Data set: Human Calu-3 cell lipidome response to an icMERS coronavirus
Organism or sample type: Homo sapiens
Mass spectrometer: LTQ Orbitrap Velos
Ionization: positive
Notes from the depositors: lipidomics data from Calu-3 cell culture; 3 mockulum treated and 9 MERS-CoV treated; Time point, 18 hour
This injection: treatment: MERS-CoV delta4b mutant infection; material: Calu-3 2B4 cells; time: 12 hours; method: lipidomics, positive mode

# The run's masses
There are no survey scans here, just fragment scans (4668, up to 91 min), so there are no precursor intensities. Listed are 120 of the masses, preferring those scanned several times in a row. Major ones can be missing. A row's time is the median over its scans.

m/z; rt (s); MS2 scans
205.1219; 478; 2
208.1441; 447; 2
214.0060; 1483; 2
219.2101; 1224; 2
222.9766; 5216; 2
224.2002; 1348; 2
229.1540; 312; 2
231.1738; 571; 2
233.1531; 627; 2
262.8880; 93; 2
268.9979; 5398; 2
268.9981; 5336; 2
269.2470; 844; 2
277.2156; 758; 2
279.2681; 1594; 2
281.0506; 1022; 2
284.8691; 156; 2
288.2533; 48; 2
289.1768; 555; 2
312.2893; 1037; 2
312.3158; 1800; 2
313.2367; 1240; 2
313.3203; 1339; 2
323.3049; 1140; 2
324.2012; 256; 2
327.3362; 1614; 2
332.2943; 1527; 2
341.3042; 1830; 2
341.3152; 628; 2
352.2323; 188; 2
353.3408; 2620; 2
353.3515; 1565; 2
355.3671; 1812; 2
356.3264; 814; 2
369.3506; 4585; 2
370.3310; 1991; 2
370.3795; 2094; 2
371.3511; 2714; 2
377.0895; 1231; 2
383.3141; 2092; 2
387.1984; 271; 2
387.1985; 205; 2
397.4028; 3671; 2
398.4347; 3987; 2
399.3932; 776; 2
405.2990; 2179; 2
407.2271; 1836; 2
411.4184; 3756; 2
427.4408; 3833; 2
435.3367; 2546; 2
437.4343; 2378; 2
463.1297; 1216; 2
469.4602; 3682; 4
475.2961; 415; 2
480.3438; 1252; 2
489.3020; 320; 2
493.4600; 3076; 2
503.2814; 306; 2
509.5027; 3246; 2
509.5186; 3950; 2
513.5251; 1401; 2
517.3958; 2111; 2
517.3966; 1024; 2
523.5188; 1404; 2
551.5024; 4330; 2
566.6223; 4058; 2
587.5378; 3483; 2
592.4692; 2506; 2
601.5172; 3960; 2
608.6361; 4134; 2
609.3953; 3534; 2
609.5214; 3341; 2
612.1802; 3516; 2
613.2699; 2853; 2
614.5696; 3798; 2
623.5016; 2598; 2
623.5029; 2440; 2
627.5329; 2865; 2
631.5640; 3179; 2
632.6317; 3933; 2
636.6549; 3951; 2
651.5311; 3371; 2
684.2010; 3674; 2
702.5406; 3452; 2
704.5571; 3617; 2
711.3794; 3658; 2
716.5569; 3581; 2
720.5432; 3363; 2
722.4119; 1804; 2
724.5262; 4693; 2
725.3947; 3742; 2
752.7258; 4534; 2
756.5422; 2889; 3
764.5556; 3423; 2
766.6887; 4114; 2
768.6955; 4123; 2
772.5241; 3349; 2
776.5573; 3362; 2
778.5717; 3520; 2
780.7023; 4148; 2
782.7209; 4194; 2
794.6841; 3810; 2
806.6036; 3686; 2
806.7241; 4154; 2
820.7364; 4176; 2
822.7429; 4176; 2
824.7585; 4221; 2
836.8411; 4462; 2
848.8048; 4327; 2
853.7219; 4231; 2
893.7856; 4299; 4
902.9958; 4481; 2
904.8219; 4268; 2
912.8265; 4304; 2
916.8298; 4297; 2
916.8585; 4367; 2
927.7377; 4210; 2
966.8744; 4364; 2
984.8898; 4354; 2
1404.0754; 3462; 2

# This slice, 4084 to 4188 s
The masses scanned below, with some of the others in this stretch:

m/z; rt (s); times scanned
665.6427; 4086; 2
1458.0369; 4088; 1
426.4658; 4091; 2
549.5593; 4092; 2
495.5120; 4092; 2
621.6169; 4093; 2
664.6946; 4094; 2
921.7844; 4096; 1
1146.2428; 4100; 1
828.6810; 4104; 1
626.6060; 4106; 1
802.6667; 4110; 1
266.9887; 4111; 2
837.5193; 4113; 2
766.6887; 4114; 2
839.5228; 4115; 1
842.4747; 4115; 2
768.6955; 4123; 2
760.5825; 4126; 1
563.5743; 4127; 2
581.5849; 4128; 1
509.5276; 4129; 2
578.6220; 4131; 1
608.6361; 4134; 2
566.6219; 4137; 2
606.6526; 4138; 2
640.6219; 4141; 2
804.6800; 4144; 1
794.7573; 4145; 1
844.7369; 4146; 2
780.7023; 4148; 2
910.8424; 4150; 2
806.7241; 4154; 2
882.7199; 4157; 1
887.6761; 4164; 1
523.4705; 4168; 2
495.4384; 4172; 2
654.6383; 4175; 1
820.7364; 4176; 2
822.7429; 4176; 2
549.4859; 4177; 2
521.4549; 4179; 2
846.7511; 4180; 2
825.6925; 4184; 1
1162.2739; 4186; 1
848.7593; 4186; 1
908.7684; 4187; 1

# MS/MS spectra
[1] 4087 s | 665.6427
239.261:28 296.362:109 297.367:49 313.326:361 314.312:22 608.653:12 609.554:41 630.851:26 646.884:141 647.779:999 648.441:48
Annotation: Tentative composition C43H85O4+. This ion alone may not settle the call. Some main peaks are unassigned, so the spectrum may be mixed.

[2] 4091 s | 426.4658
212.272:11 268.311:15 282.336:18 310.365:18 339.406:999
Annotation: The ion is C28H60NO+. This scan alone may not settle the call. Some main peaks are unassigned, so the spectrum may be mixed.

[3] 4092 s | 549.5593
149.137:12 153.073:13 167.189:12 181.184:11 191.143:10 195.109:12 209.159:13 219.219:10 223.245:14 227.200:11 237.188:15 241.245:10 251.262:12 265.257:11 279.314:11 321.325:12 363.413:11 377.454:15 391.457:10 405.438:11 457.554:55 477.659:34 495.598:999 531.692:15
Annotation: Tentative composition C37H73O2+. This scan alone may not settle the call. Some main peaks are unassigned, so the spectrum may be mixed.

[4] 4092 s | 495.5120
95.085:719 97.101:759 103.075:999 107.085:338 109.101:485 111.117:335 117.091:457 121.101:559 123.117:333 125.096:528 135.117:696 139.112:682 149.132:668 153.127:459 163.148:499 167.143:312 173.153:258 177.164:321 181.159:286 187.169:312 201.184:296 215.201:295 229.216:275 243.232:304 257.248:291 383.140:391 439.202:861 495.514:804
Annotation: Tentative composition C33H67O2+.
Peak assignments:
95.085 = C7H11+
97.101 = C7H13+
103.075 = C5H11O2+
107.085 = C8H11+
109.101 = C8H13+
111.117 = C8H15+
117.091 = C6H13O2+
121.101 = C9H13+
123.117 = C9H15+
125.096 = C8H13O+
135.117 = C10H15+
139.112 = C9H15O+
149.132 = C11H17+
153.127 = C10H17O+
163.148 = C12H19+
167.143 = C11H19O+
173.153 = C10H21O2+
177.164 = C13H21+
181.159 = C12H21O+
187.169 = C11H23O2+
201.184 = C12H25O2+
215.201 = C13H27O2+
229.216 = C14H29O2+
243.232 = C15H31O2+
257.248 = C16H33O2+
495.514 = precursor

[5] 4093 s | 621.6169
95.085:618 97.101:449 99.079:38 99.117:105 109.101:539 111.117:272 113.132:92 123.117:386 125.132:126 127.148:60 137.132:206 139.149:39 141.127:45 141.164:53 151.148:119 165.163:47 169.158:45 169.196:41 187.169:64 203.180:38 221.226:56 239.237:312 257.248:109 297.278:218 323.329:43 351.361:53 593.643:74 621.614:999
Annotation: Tentative formulas, best first: C41H81O3+ 0.83. The first would be C41H80O3 as [M+H]+. If C41H81O3+: fragments: 351.361 C24H47O+, 297.278 C19H37O2+, 257.248 C16H33O2+, 239.237 C16H31O+, 221.226 C16H29+, 203.180 C15H23+, 187.169 C11H23O2+, 169.158 C11H21O+, 165.163 C12H21+, 151.148 C11H19+, 141.164 C10H21+, 141.127 C9H17O+, 139.149 C10H19+, 137.132 C10H17+, 127.148 C9H19+, 125.132 C9H17+, 123.117 C9H15+, 113.132 C8H17+, 111.117 C8H15+, 109.101 C8H13+, 99.117 C7H15+, 99.079 C6H11O+, 97.101 C7H13+, 95.085 C7H11+. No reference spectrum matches.

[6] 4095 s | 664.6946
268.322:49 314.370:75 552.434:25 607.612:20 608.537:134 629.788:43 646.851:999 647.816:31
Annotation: The ion is C44H90NO2+. This scan alone may not settle the call. Some main peaks are unassigned, so the spectrum may be mixed.

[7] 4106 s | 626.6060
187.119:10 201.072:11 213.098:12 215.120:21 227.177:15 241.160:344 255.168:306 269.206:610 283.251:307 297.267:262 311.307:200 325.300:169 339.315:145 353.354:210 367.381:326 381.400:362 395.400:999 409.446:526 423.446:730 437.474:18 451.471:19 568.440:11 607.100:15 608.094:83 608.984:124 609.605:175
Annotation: Tentative composition C39H80NO4+. This scan alone may not settle the call.

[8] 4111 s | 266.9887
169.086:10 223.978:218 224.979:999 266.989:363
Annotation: Reads as inorganic or metal-containing ion.

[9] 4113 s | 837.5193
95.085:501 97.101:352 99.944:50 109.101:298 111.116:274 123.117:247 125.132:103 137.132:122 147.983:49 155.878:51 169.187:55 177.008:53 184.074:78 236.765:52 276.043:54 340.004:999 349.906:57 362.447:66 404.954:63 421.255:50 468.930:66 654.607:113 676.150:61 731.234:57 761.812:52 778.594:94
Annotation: Small ions: 137.132 C10H17+, 125.132 C9H17+, 123.117 C9H15+, 111.116 C8H15+, 109.101 C8H13+, 97.101 C7H13+, 95.085 C7H11+. Formula: undetermined. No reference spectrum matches.

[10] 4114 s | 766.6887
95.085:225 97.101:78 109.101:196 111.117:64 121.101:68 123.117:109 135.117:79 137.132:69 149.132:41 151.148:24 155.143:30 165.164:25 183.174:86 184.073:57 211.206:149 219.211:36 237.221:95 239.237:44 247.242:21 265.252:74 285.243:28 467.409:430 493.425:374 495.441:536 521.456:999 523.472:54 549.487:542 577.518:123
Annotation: triacylglycerol; TG 44:1; C47H88O6; [M+NH4]+.
Peak assignments:
95.085 = C7H11+
97.101 = C7H13+
109.101 = C8H13+
111.117 = C8H15+
121.101 = C9H13+
123.117 = C9H15+
135.117 = C10H15+
137.132 = C10H17+
149.132 = C11H17+
183.174 = C12H23O+
211.206 = C14H27O+
237.221 = C16H29O+
239.237 = C16H31O+
265.252 = C18H33O+
467.409 = C29H55O4+
493.425 = C31H57O4+
495.441 = C31H59O4+
521.456 = C33H61O4+
523.472 = C33H63O4+
549.487 = C35H65O4+
577.518 = C37H69O4+ loss of C10H23NO2

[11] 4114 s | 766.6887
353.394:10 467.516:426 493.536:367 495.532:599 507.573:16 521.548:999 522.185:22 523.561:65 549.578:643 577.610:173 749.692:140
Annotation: The ion is C47H92NO6+. This scan alone may not settle the call.

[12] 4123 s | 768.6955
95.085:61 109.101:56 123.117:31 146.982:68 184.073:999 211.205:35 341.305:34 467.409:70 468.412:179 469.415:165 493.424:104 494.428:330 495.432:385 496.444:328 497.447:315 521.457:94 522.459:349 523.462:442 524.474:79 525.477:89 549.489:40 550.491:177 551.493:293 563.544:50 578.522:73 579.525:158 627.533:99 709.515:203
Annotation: Small ions: 109.101 C8H13+, 95.085 C7H11+. Formula: undetermined. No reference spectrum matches.

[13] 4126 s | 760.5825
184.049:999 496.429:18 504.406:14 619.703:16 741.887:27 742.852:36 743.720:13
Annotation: The ion is C42H83NO8P+. Class: Glycerophospholipids.

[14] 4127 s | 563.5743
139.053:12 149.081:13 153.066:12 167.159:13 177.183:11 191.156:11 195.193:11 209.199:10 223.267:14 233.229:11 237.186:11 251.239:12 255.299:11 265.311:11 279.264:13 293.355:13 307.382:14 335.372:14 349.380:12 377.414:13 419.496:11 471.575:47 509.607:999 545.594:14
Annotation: Reads as inorganic or metal-containing ion. This scan alone may not settle the call.

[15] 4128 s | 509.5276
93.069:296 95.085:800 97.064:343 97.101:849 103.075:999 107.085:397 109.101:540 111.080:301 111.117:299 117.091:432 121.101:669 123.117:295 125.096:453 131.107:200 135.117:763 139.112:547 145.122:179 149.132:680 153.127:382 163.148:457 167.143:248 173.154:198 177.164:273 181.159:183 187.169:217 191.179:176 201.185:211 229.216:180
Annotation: Tentative composition C34H69O2+.
Peak assignments:
93.069 = C7H9+
95.085 = C7H11+
97.064 = C6H9O+
97.101 = C7H13+
103.075 = C5H11O2+
107.085 = C8H11+
109.101 = C8H13+
111.080 = C7H11O+
111.117 = C8H15+
117.091 = C6H13O2+
121.101 = C9H13+
123.117 = C9H15+
125.096 = C8H13O+
131.107 = C7H15O2+
135.117 = C10H15+
139.112 = C9H15O+
145.122 = C8H17O2+
149.132 = C11H17+
153.127 = C10H17O+
163.148 = C12H19+
167.143 = C11H19O+
173.154 = C10H21O2+
177.164 = C13H21+
181.159 = C12H21O+
187.169 = C11H23O2+
191.179 = C14H23+
201.185 = C12H25O2+
229.216 = C14H29O2+

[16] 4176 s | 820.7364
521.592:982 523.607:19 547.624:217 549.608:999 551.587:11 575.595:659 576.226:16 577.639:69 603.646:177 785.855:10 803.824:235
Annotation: Tentative composition C51H98NO6+.

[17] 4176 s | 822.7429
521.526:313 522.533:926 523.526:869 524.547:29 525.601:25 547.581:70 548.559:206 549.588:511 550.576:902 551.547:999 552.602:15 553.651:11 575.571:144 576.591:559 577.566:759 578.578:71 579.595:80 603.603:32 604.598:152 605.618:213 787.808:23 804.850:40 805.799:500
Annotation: Tentative composition C51H98NO6+. What was isolated is the M+2 isotope of that ion.

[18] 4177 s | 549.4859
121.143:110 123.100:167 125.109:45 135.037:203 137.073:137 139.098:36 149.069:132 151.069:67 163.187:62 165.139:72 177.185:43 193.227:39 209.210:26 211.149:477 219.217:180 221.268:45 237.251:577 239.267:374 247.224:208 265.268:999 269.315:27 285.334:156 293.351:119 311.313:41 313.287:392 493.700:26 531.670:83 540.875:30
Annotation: The ion is C35H65O4+. This scan alone may not settle the call.

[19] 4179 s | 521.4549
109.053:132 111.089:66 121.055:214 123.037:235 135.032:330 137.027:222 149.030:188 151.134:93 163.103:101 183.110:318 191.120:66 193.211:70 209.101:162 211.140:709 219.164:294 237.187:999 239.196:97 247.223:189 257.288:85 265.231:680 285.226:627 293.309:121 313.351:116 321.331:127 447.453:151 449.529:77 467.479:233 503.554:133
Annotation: The ion is C33H61O4+. This scan alone may not settle the call. Some main peaks are unassigned, so the spectrum may be mixed.

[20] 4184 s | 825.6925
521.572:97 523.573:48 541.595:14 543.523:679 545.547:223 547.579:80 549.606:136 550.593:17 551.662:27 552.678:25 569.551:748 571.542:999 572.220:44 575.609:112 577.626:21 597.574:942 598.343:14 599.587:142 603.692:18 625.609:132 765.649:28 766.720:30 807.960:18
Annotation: Tentative composition C51H94NaO6+. This scan alone may not settle the call.

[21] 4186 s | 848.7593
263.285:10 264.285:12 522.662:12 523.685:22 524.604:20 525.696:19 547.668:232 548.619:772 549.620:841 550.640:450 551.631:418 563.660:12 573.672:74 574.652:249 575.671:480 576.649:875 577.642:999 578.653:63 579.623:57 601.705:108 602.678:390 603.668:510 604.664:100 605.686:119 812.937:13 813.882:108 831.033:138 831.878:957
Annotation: Tentative composition C53H100NO6+. What was isolated is the M+2 isotope of that ion.

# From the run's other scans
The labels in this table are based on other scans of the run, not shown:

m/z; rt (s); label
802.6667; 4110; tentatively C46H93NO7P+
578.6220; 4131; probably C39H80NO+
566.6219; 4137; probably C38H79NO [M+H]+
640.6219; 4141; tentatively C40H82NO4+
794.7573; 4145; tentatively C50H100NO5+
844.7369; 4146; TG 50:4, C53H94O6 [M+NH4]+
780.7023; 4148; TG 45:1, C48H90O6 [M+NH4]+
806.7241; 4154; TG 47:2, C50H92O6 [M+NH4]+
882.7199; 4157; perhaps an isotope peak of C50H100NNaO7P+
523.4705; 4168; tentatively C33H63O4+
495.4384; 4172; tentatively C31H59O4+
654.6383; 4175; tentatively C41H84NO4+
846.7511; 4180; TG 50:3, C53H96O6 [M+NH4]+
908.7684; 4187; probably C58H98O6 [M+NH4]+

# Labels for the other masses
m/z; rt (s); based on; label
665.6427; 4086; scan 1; tentatively C43H85O4+ (the spectrum may be mixed)
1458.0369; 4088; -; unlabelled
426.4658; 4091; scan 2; probably C28H60NO+ (the spectrum may be mixed)
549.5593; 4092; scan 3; tentatively C37H73O2+ (the spectrum may be mixed)
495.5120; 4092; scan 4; tentatively C33H67O2+
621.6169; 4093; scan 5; unlabelled
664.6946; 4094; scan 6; probably C44H90NO2+ (the spectrum may be mixed)
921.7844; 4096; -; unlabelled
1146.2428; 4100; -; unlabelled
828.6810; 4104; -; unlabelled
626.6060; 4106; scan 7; tentatively C39H80NO4+
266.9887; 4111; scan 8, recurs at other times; probably an inorganic or metal-containing ion (perhaps background, or a peak's tail)
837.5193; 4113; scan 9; unlabelled
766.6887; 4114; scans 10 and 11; TG 44:1, C47H88O6 [M+NH4]+
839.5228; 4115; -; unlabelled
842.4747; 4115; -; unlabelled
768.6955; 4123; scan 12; unlabelled
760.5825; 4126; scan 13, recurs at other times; C42H83NO8P+ (perhaps background, or a peak's tail)
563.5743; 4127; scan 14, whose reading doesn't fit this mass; unlabelled
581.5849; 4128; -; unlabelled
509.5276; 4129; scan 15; tentatively C34H69O2+
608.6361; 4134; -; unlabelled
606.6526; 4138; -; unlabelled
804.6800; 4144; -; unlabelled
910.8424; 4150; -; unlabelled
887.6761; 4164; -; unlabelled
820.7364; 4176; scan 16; tentatively C51H98NO6+
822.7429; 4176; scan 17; perhaps an isotope peak of C51H98NO6+
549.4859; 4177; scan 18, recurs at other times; probably C35H65O4+ (perhaps background, or a peak's tail)
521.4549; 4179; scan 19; probably C33H61O4+ (the spectrum may be mixed)
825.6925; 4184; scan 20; tentatively C51H94NaO6+
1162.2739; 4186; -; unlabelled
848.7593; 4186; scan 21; perhaps an isotope peak of C53H100NO6+